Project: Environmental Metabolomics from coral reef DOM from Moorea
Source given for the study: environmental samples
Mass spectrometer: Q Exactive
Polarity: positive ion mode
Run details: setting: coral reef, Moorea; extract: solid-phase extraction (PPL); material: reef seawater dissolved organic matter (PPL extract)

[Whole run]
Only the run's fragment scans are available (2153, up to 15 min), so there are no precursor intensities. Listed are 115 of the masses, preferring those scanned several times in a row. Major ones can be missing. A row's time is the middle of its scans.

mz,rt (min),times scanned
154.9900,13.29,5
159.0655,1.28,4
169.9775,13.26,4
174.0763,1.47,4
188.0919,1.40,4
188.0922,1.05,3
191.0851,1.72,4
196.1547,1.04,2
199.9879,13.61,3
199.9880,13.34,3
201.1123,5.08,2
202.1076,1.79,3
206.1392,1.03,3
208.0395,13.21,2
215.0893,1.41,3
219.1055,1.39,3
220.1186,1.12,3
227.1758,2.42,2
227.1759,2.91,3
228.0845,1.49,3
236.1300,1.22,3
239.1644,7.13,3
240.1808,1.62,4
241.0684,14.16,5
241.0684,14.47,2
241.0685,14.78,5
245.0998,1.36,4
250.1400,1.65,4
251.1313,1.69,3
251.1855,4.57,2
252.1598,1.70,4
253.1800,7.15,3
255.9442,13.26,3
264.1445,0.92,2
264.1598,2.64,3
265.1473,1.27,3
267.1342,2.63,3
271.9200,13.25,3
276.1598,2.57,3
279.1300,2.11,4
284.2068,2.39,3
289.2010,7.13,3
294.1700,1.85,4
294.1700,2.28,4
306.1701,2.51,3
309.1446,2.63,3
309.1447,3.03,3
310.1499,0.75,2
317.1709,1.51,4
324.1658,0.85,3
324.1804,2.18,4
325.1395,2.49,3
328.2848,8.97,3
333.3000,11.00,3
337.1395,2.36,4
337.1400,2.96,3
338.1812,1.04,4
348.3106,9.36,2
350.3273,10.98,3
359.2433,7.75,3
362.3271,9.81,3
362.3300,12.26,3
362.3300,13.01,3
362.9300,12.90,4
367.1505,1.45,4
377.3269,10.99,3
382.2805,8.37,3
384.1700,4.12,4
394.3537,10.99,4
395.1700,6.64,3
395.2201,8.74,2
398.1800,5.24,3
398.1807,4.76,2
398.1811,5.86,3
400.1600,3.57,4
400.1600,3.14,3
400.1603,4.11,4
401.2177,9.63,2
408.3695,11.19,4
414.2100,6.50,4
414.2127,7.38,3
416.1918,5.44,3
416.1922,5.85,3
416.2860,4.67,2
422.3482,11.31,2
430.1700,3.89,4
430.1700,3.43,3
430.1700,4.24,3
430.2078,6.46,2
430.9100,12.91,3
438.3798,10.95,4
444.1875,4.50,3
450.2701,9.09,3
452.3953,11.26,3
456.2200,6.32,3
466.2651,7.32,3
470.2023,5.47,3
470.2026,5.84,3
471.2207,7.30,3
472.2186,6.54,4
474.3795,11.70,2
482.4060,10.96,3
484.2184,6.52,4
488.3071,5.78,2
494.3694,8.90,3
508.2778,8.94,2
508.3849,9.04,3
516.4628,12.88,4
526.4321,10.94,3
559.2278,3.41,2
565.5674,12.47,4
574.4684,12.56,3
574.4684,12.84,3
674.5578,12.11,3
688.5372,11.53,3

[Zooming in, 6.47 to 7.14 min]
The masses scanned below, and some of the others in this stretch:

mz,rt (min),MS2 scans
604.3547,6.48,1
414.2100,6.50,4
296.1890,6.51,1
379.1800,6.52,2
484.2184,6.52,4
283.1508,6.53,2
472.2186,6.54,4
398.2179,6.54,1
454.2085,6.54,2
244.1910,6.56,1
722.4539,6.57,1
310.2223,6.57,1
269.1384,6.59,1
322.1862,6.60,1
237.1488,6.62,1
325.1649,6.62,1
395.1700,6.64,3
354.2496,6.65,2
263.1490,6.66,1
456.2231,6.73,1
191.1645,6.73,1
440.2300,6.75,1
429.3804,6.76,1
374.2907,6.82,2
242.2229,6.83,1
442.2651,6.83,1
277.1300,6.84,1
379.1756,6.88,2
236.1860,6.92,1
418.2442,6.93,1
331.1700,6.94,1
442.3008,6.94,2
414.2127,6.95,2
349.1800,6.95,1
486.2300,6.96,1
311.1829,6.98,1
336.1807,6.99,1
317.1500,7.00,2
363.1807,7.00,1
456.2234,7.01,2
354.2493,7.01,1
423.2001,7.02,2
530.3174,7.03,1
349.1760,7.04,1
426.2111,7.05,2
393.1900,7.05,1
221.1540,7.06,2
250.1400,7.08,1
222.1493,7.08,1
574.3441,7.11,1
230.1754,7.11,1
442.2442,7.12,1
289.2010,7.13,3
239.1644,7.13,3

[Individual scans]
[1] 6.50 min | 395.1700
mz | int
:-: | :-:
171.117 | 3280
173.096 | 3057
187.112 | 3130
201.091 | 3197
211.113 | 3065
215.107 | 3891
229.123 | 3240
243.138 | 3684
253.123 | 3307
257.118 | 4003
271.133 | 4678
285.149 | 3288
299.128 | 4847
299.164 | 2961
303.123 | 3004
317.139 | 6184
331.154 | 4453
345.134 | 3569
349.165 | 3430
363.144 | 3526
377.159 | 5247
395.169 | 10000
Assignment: The ion is C20H27O8+.
Peak formulas, by exact mass: 171.117 = C13H15+; 173.096 = C12H13O+; 187.112 = C13H15O+; 201.091 = C13H13O2+ (loss of C7H14O6); 211.113 = C15H15O+ (loss of C5H12O7); 215.107 = C14H15O2+ (loss of C6H12O6); 229.123 = C15H17O2+ (loss of C5H10O6); 243.138 = C16H19O2+ (loss of C4H8O6); 253.123 = C17H17O2+; 257.118 = C16H17O3+ (loss of C4H10O5); 271.133 = C17H19O3+ (loss of C3H8O5); 285.149 = C18H21O3+ (loss of C2H6O5); 299.128 = C18H19O4+; 299.164 = C19H23O3+ (loss of CH4O5); 303.123 = C17H19O5+ (loss of C3H8O3); 317.139 = C18H21O5+ (loss of C2H6O3); 331.154 = C19H23O5+ (loss of CH2O2 + H2O); 345.134 = C19H21O6+; 349.165 = C19H25O6+ (loss of CH2O2); 363.144 = C19H23O7+ (loss of CH4O); 377.159 = C20H25O7+ (loss of H2O); 395.169 = precursor

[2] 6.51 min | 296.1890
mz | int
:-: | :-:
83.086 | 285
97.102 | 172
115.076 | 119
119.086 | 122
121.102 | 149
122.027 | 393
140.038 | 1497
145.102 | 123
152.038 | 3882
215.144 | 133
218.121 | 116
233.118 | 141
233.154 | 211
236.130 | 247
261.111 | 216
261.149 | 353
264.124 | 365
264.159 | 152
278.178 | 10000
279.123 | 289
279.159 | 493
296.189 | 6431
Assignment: Ion C13H30NO4S+, likely [M+H]+ of C13H29NO4S; structure open. Likely class: Organic sulfonic acids and derivatives.
Peak formulas, by exact mass: 140.038 = C3H10NO3S+ (loss of C10H20O); 152.038 = C4H10NO3S+ (loss of C9H20O); 278.178 = C13H28NO3S+ (loss of H2O); 296.189 = precursor
Possible structures for C13H29NO4S [M+H]+ (probability): CCCCCCCCC(O)CN(C)CCS(=O)(=O)O (in silico), p=17%; not listed, p=83%

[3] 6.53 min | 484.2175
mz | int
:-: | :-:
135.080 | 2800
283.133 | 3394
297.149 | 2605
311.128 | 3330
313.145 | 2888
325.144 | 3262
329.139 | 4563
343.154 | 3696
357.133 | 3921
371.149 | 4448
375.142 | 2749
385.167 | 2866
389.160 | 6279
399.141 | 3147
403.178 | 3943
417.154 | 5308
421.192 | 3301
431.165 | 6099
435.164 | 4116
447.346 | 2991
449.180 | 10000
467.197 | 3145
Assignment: The ion is C23H34NO10+.
Peak formulas, by exact mass: 135.080 = C9H11O+; 325.144 = C20H21O4+; 343.154 = C20H23O5+; 357.133 = C20H21O6+; 371.149 = C21H23O6+; 389.160 = C21H25O7+; 417.154 = C22H25O8+; 435.164 = C22H27O9+; 449.180 = C23H29O9+ (loss of H2O + NH3)

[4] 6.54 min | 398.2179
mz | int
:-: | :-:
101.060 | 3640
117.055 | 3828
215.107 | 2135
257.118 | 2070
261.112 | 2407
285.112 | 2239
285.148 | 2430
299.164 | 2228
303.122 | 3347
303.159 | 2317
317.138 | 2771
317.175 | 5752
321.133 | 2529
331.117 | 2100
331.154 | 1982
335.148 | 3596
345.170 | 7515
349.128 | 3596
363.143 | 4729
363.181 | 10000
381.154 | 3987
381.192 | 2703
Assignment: Ion C20H32NO7+, likely [M+NH4]+ of C20H28O7; structure open.
Peak formulas, by exact mass: 101.060 = C5H9O2+; 117.055 = C5H9O3+; 215.107 = C14H15O2+; 285.112 = C17H17O4+; 285.148 = C18H21O3+; 299.164 = C19H23O3+; 303.122 = C17H19O5+; 303.159 = C18H23O4+; 317.138 = C18H21O5+; 317.175 = C19H25O4+; 321.133 = C17H21O6+; 331.154 = C19H23O5+; 335.148 = C18H23O6+; 345.170 = C20H25O5+ (loss of 2 H2O + NH3); 363.181 = C20H27O6+ (loss of H2O + NH3); 381.192 = C20H29O7+ (loss of NH3)

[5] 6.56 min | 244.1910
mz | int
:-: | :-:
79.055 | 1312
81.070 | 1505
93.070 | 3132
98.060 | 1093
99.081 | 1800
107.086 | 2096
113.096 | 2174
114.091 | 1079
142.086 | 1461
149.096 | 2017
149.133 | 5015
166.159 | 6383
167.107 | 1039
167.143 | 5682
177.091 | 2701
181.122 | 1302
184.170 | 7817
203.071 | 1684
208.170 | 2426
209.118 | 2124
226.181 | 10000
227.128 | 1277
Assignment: Ion C13H26NO3+, likely [M+H]+ of C13H25NO3; structure open.
Peak formulas, by exact mass: 79.055 = C6H7+; 81.070 = C6H9+ (loss of C7H17NO3); 93.070 = C7H9+; 98.060 = C5H8NO+ (loss of C8H18O2); 99.081 = C6H11O+ (loss of C7H15NO2); 107.086 = C8H11+; 113.096 = C7H13O+ (loss of C6H13NO2); 114.091 = C6H12NO+ (loss of C7H14O2); 142.086 = C7H12NO2+ (loss of C6H14O); 149.096 = C10H13O+; 149.133 = C11H17+; 166.159 = C11H20N+ (loss of C2H6O3); 167.107 = C10H15O2+; 167.143 = C11H19O+ (loss of C2H7NO2); 181.122 = C11H17O2+; 184.170 = C11H22NO+ (loss of C2H4O2); 208.170 = C13H22NO+ (loss of 2 H2O); 226.181 = C13H24NO2+ (loss of H2O)

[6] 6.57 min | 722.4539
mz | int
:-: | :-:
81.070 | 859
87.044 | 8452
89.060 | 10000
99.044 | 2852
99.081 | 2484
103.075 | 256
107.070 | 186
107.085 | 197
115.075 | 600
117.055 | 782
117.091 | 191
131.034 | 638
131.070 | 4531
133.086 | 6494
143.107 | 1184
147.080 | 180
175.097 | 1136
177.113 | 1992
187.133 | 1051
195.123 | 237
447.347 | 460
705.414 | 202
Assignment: Ion C32H68NO16+, likely [M+NH4]+ of C32H64O16; structure open.
Peak formulas, by exact mass: 81.070 = C6H9+; 87.044 = C4H7O2+; 89.060 = C4H9O2+; 99.044 = C5H7O2+; 99.081 = C6H11O+; 115.075 = C6H11O2+; 117.055 = C5H9O3+; 131.034 = C5H7O4+; 131.070 = C6H11O3+; 133.086 = C6H13O3+; 143.107 = C8H15O2+; 175.097 = C8H15O4+; 177.113 = C8H17O4+; 187.133 = C10H19O3+

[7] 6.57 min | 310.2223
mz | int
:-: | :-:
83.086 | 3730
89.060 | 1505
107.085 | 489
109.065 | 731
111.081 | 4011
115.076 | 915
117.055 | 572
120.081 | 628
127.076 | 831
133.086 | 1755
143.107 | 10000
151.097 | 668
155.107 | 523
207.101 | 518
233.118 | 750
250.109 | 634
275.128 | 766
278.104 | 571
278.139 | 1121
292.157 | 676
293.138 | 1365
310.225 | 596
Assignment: Ion C14H32NO6+, likely [M+NH4]+ of C14H28O6; structure open.
Peak formulas, by exact mass: 83.086 = C6H11+; 89.060 = C4H9O2+; 107.085 = C8H11+; 109.065 = C7H9O+; 111.081 = C7H11O+; 115.076 = C6H11O2+; 117.055 = C5H9O3+; 127.076 = C7H11O2+; 133.086 = C6H13O3+ (loss of C8H19NO3); 143.107 = C8H15O2+; 151.097 = C6H15O4+ (loss of C8H17NO2); 155.107 = C9H15O2+; 310.225 = precursor

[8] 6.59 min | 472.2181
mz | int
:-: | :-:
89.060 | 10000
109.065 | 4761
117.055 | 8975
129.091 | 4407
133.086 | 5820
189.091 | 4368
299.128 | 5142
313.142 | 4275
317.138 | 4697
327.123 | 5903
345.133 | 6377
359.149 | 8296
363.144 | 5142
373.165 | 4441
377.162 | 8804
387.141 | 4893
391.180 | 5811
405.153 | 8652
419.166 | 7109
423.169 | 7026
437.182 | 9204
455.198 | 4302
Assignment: Ion C22H34NO10+, likely [M+NH4]+ of C22H30O10; structure open.
Peak formulas, by exact mass: 89.060 = C4H9O2+; 109.065 = C7H9O+; 117.055 = C5H9O3+; 129.091 = C7H13O2+; 133.086 = C6H13O3+; 189.091 = C12H13O2+; 327.123 = C19H19O5+; 345.133 = C19H21O6+; 359.149 = C20H23O6+; 363.144 = C19H23O7+; 373.165 = C21H25O6+; 437.182 = C22H29O9+ (loss of H2O + NH3)

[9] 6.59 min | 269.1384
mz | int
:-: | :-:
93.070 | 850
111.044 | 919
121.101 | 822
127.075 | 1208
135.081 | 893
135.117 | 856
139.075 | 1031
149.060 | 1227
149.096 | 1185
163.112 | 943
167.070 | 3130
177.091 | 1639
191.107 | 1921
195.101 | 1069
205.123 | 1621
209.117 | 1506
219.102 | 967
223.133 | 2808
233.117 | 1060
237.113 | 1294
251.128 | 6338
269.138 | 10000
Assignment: The ion is C14H21O5+.
Peak formulas, by exact mass: 93.070 = C7H9+ (loss of C7H12O5); 111.044 = C6H7O2+ (loss of C8H14O3); 121.101 = C9H13+ (loss of C5H8O5); 127.075 = C7H11O2+ (loss of C7H10O3); 135.081 = C9H11O+ (loss of C5H10O4); 135.117 = C10H15+ (loss of C4H6O5); 139.075 = C8H11O2+ (loss of C6H10O3); 149.060 = C9H9O2+ (loss of C5H12O3); 149.096 = C10H13O+ (loss of C4H8O4); 163.112 = C11H15O+ (loss of C3H6O4); 167.070 = C9H11O3+ (loss of C5H10O2); 177.091 = C11H13O2+ (loss of C3H8O3); 191.107 = C12H15O2+ (loss of C2H6O3); 195.101 = C11H15O3+ (loss of C3H6O2); 205.123 = C13H17O2+ (loss of CH2O2 + H2O); 209.117 = C12H17O3+ (loss of C2H4O2); 219.102 = C13H15O3+; 223.133 = C13H19O3+ (loss of CH2O2); 233.117 = C14H17O3+ (loss of 2 H2O); 237.113 = C13H17O4+ (loss of CH4O); 251.128 = C14H19O4+ (loss of H2O); 269.138 = precursor

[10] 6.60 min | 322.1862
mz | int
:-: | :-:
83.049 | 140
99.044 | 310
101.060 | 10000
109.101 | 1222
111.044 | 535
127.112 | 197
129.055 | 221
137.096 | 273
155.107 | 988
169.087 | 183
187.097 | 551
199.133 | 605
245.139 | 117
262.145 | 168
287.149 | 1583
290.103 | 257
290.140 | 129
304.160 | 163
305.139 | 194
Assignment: Best ion formula, uncertain: C14H28NO7+.
Peak formulas, by exact mass: 101.060 = C5H9O2+; 109.101 = C8H13+; 111.044 = C6H7O2+; 155.107 = C9H15O2+ (loss of C5H13NO5); 187.097 = C9H15O4+ (loss of C5H13NO3); 199.133 = C11H19O3+ (loss of C3H9NO4); 287.149 = C14H23O6+ (loss of H2O + NH3)

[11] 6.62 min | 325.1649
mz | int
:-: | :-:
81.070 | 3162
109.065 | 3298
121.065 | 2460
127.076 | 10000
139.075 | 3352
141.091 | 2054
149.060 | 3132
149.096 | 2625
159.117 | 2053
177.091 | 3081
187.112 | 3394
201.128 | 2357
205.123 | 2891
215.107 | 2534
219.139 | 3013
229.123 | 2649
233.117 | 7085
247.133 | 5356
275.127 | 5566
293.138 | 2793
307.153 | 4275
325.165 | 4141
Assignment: Ion C17H25O6+, likely [M+H]+ of C17H24O6; structure open.
Peak formulas, by exact mass: 81.070 = C6H9+; 109.065 = C7H9O+; 121.065 = C8H9O+; 127.076 = C7H11O2+ (loss of C10H14O4); 139.075 = C8H11O2+ (loss of C9H14O4); 141.091 = C8H13O2+ (loss of C9H12O4); 149.060 = C9H9O2+ (loss of C8H16O4); 149.096 = C10H13O+ (loss of C7H12O5); 159.117 = C12H15+ (loss of C5H10O6); 177.091 = C11H13O2+ (loss of C6H12O4); 187.112 = C13H15O+ (loss of C4H10O5); 201.128 = C14H17O+ (loss of C3H8O5); 205.123 = C13H17O2+ (loss of C4H8O4); 215.107 = C14H15O2+; 219.139 = C14H19O2+ (loss of C3H6O4); 229.123 = C15H17O2+; 233.117 = C14H17O3+ (loss of C3H8O3); 247.133 = C15H19O3+ (loss of C2H6O3); 275.127 = C16H19O4+; 293.138 = C16H21O5+ (loss of CH4O); 307.153 = C17H23O5+ (loss of H2O); 325.165 = precursor

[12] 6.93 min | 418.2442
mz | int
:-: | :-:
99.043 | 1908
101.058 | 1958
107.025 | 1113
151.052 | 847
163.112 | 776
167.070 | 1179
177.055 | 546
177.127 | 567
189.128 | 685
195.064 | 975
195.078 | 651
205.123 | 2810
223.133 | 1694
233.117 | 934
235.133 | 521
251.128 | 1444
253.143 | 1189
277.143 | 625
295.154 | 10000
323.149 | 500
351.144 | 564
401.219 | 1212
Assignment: The ion is C20H36NO8+. A better scan would help confirm this.

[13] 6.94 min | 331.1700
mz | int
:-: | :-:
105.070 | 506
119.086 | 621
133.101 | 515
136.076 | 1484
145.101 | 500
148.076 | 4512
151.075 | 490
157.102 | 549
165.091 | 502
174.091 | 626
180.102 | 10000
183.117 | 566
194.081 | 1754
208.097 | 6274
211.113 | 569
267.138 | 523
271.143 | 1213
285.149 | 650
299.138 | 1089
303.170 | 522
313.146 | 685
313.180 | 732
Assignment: Small ions: 157.102 C12H13+, 145.101 C11H13+, 136.076 C8H10NO+, 133.101 C10H13+, 119.086 C9H11+, 105.070 C8H9+. No formula scored well. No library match.

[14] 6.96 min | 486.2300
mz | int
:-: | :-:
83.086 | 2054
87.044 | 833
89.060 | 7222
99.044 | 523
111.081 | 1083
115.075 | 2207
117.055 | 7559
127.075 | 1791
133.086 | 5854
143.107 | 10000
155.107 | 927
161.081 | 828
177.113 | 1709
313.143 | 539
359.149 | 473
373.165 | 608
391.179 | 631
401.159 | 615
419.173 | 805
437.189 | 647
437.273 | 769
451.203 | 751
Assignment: Small ions: 161.081 C7H13O4+, 155.107 C9H15O2+, 143.107 C8H15O2+, 133.086 C6H13O3+, 127.075 C7H11O2+, 117.055 C5H9O3+, 115.075 C6H11O2+, 111.081 C7H11O+, 99.044 C5H7O2+, 89.060 C4H9O2+, 87.044 C4H7O2+, 83.086 C6H11+. Commonly read as 133.086 (polyethylene glycol unit), 89.060 (polyethylene glycol unit), though other structures fit. Ranked ion formulas (unconfirmed): C18H36N3O12+ 0.29. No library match.

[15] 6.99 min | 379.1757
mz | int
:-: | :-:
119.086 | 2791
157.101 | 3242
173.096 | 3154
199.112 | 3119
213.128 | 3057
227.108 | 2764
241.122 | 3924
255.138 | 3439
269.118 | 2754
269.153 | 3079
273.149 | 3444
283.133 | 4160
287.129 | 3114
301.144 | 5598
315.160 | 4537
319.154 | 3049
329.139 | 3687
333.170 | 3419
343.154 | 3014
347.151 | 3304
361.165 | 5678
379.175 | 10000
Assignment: The ion is C20H27O7+.
Peak formulas, by exact mass: 119.086 = C9H11+; 157.101 = C12H13+; 173.096 = C12H13O+; 199.112 = C14H15O+ (loss of C6H12O6); 213.128 = C15H17O+ (loss of C5H10O6); 227.108 = C15H15O2+ (loss of C5H12O5); 241.122 = C16H17O2+ (loss of C4H10O5); 255.138 = C17H19O2+ (loss of C3H8O5); 269.118 = C17H17O3+; 269.153 = C18H21O2+ (loss of C2H6O5); 273.149 = C17H21O3+ (loss of C3H6O4); 283.133 = C18H19O3+; 287.129 = C17H19O4+ (loss of C3H8O3); 301.144 = C18H21O4+ (loss of C2H6O3); 315.160 = C19H23O4+ (loss of CH2O2 + H2O); 319.154 = C18H23O5+ (loss of C2H4O2); 329.139 = C19H21O5+; 333.170 = C19H25O5+ (loss of CH2O2); 343.154 = C20H23O5+ (loss of 2 H2O); 347.151 = C19H23O6+ (loss of CH4O); 361.165 = C20H25O6+ (loss of H2O); 379.175 = precursor

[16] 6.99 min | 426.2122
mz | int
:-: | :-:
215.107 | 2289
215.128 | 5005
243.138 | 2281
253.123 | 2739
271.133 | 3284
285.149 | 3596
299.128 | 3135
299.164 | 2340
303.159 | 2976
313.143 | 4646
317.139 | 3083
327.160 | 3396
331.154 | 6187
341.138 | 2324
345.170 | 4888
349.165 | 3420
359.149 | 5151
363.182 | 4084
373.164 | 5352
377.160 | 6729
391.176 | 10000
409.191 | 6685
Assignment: Ion C21H32NO8+, likely [M+NH4]+ of C21H28O8; structure open.
Peak formulas, by exact mass: 215.107 = C14H15O2+; 215.128 = C11H19O4+; 243.138 = C16H19O2+ (loss of C5H13NO6); 285.149 = C18H21O3+; 299.128 = C18H19O4+; 299.164 = C19H23O3+; 303.159 = C18H23O4+ (loss of C3H9NO4); 313.143 = C19H21O4+; 317.139 = C18H21O5+; 327.160 = C20H23O4+; 331.154 = C19H23O5+; 341.138 = C20H21O5+; 345.170 = C20H25O5+; 349.165 = C19H25O6+ (loss of C2H7NO2); 359.149 = C20H23O6+; 363.182 = C20H27O6+ (loss of CH5NO2); 373.164 = C21H25O6+ (loss of 2 H2O + NH3); 377.160 = C20H25O7+; 391.176 = C21H27O7+ (loss of H2O + NH3)

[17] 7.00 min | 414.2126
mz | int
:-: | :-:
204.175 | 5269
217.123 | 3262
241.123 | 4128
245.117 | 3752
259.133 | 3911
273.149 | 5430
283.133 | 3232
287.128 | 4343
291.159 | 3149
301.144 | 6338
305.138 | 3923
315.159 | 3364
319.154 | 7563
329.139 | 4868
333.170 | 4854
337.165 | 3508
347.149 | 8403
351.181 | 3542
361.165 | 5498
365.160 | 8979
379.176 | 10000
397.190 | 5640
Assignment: The ion is C20H32NO8+.
Peak formulas, by exact mass: 204.175 = C14H22N+; 217.123 = C14H17O2+ (loss of C6H15NO6); 273.149 = C17H21O3+; 283.133 = C18H19O3+; 287.128 = C17H19O4+; 291.159 = C17H23O4+ (loss of C3H9NO4); 301.144 = C18H21O4+; 305.138 = C17H21O5+; 315.159 = C19H23O4+; 319.154 = C18H23O5+; 329.139 = C19H21O5+; 333.170 = C19H25O5+; 337.165 = C18H25O6+ (loss of C2H7NO2); 347.149 = C19H23O6+; 351.181 = C19H27O6+ (loss of CH5NO2); 361.165 = C20H25O6+ (loss of 2 H2O + NH3); 365.160 = C19H25O7+; 379.176 = C20H27O7+ (loss of H2O + NH3)

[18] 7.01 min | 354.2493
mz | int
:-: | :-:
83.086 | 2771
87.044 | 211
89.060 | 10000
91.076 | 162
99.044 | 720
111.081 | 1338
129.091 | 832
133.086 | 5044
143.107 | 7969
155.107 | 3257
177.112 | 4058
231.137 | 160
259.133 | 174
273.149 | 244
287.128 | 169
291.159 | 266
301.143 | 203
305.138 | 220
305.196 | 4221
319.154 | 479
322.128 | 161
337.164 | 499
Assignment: Ion C16H36NO7+, likely [M+NH4]+ of C16H32O7; structure open.
Peak formulas, by exact mass: 83.086 = C6H11+; 89.060 = C4H9O2+; 99.044 = C5H7O2+; 111.081 = C7H11O+; 129.091 = C7H13O2+; 133.086 = C6H13O3+; 143.107 = C8H15O2+; 155.107 = C9H15O2+; 177.112 = C8H17O4+ (loss of C8H19NO3); 305.196 = C15H29O6+

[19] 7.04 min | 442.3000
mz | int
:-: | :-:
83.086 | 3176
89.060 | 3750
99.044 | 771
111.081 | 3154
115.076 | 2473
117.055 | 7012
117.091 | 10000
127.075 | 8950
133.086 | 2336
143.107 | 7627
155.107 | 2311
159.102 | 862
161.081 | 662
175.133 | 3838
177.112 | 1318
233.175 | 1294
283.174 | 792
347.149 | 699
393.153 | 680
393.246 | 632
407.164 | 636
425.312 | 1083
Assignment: Ion C20H44NO9+, likely [M+NH4]+ of C20H40O9; structure open.
Peak formulas, by exact mass: 83.086 = C6H11+; 89.060 = C4H9O2+; 99.044 = C5H7O2+; 111.081 = C7H11O+; 115.076 = C6H11O2+; 117.055 = C5H9O3+; 117.091 = C6H13O2+; 127.075 = C7H11O2+; 133.086 = C6H13O3+; 143.107 = C8H15O2+; 155.107 = C9H15O2+; 159.102 = C8H15O3+; 161.081 = C7H13O4+; 175.133 = C9H19O3+; 177.112 = C8H17O4+; 233.175 = C12H25O4+

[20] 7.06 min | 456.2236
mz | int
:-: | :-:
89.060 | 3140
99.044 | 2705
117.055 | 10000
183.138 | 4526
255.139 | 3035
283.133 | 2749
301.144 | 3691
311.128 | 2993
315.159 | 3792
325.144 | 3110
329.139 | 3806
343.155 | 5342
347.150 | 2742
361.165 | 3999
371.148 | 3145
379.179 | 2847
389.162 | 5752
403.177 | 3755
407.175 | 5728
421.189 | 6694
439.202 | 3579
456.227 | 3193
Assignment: Ion C22H34NO9+, likely [M+NH4]+ of C22H30O9; structure open.
Peak formulas, by exact mass: 89.060 = C4H9O2+; 99.044 = C5H7O2+; 117.055 = C5H9O3+; 183.138 = C11H19O2+; 311.128 = C19H19O4+; 315.159 = C19H23O4+; 325.144 = C20H21O4+; 329.139 = C19H21O5+; 343.155 = C20H23O5+; 347.150 = C19H23O6+; 361.165 = C20H25O6+; 371.148 = C21H23O6+; 403.177 = C22H27O7+ (loss of 2 H2O + NH3); 456.227 = precursor

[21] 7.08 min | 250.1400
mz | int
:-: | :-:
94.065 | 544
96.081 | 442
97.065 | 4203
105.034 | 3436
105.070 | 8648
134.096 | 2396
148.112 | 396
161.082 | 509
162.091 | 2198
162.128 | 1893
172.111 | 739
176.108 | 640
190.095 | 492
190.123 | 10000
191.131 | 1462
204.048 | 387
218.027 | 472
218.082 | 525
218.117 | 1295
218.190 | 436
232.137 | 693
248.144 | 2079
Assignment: Small ions: 97.065 C6H9O+, 94.065 C6H8N+. No formula scored well. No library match.

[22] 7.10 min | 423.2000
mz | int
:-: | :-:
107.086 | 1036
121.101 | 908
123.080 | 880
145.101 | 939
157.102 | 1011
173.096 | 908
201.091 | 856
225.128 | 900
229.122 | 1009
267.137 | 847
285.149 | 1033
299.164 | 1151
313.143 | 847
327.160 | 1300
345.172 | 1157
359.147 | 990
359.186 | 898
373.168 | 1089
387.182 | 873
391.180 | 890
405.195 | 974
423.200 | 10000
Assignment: Best ion formula, uncertain: C22H31O8+.
Peak formulas, by exact mass: 107.086 = C8H11+; 121.101 = C9H13+; 123.080 = C8H11O+; 145.101 = C11H13+; 157.102 = C12H13+; 173.096 = C12H13O+; 201.091 = C13H13O2+; 225.128 = C16H17O+ (loss of C6H14O7); 229.122 = C15H17O2+ (loss of C7H14O6); 285.149 = C18H21O3+ (loss of C4H10O5); 299.164 = C19H23O3+ (loss of C3H8O5); 313.143 = C19H21O4+; 327.160 = C20H23O4+; 359.186 = C21H27O5+ (loss of CH2O2 + H2O); 387.182 = C22H27O6+ (loss of 2 H2O); 423.200 = precursor

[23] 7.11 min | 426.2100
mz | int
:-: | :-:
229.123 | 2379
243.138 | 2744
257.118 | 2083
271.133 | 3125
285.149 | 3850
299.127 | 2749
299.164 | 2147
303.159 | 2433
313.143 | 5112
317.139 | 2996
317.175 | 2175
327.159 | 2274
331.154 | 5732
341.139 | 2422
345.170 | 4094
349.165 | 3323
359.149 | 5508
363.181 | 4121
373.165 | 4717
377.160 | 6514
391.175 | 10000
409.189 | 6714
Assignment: No formula scored well. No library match.

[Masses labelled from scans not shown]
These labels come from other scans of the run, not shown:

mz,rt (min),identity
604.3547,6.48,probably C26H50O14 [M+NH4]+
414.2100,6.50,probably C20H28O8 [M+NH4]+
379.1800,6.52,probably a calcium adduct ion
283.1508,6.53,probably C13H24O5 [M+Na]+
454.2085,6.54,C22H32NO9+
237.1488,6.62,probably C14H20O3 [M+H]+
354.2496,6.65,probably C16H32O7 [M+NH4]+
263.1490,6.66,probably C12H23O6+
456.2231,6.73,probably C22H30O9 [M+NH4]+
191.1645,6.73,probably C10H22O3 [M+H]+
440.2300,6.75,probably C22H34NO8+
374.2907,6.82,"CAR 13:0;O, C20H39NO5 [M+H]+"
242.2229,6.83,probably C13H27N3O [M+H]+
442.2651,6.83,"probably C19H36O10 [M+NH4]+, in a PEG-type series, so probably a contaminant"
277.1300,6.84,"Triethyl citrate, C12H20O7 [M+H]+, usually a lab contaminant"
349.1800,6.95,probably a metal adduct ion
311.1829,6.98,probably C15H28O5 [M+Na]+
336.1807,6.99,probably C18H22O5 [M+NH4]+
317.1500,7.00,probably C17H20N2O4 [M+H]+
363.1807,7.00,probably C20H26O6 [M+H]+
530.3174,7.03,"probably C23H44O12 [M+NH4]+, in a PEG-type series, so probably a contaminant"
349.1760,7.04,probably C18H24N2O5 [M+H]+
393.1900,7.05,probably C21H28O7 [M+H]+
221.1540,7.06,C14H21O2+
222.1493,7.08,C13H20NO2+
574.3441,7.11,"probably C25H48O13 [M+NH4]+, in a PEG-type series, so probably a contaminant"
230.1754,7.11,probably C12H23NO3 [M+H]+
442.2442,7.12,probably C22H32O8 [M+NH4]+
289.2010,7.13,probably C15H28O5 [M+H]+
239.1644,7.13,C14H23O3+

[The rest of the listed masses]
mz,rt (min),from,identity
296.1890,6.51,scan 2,probably C13H29NO4S [M+H]+
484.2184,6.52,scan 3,C23H34NO10+
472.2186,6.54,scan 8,probably C22H30O10 [M+NH4]+
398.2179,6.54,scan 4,probably C20H28O7 [M+NH4]+
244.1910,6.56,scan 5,probably C13H25NO3 [M+H]+
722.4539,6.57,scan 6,"probably C32H64O16 [M+NH4]+, in a PEG-type series, so probably a contaminant"
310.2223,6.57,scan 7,probably C14H28O6 [M+NH4]+
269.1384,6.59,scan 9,C14H21O5+
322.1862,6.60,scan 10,tentatively C14H28NO7+
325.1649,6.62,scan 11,probably C17H24O6 [M+H]+
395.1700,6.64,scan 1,C20H27O8+
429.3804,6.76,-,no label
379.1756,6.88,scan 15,C20H27O7+
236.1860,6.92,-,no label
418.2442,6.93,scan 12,probably C20H36NO8+
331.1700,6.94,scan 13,no label
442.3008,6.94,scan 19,probably C20H40O9 [M+NH4]+
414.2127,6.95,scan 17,C20H32NO8+
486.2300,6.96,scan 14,no label
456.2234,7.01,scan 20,probably C22H30O9 [M+NH4]+
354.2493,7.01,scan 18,probably C16H32O7 [M+NH4]+
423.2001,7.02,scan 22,tentatively C22H31O8+
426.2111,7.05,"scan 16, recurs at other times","probably C21H28O8 [M+NH4]+ (perhaps background, or a peak's tail)"
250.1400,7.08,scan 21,no label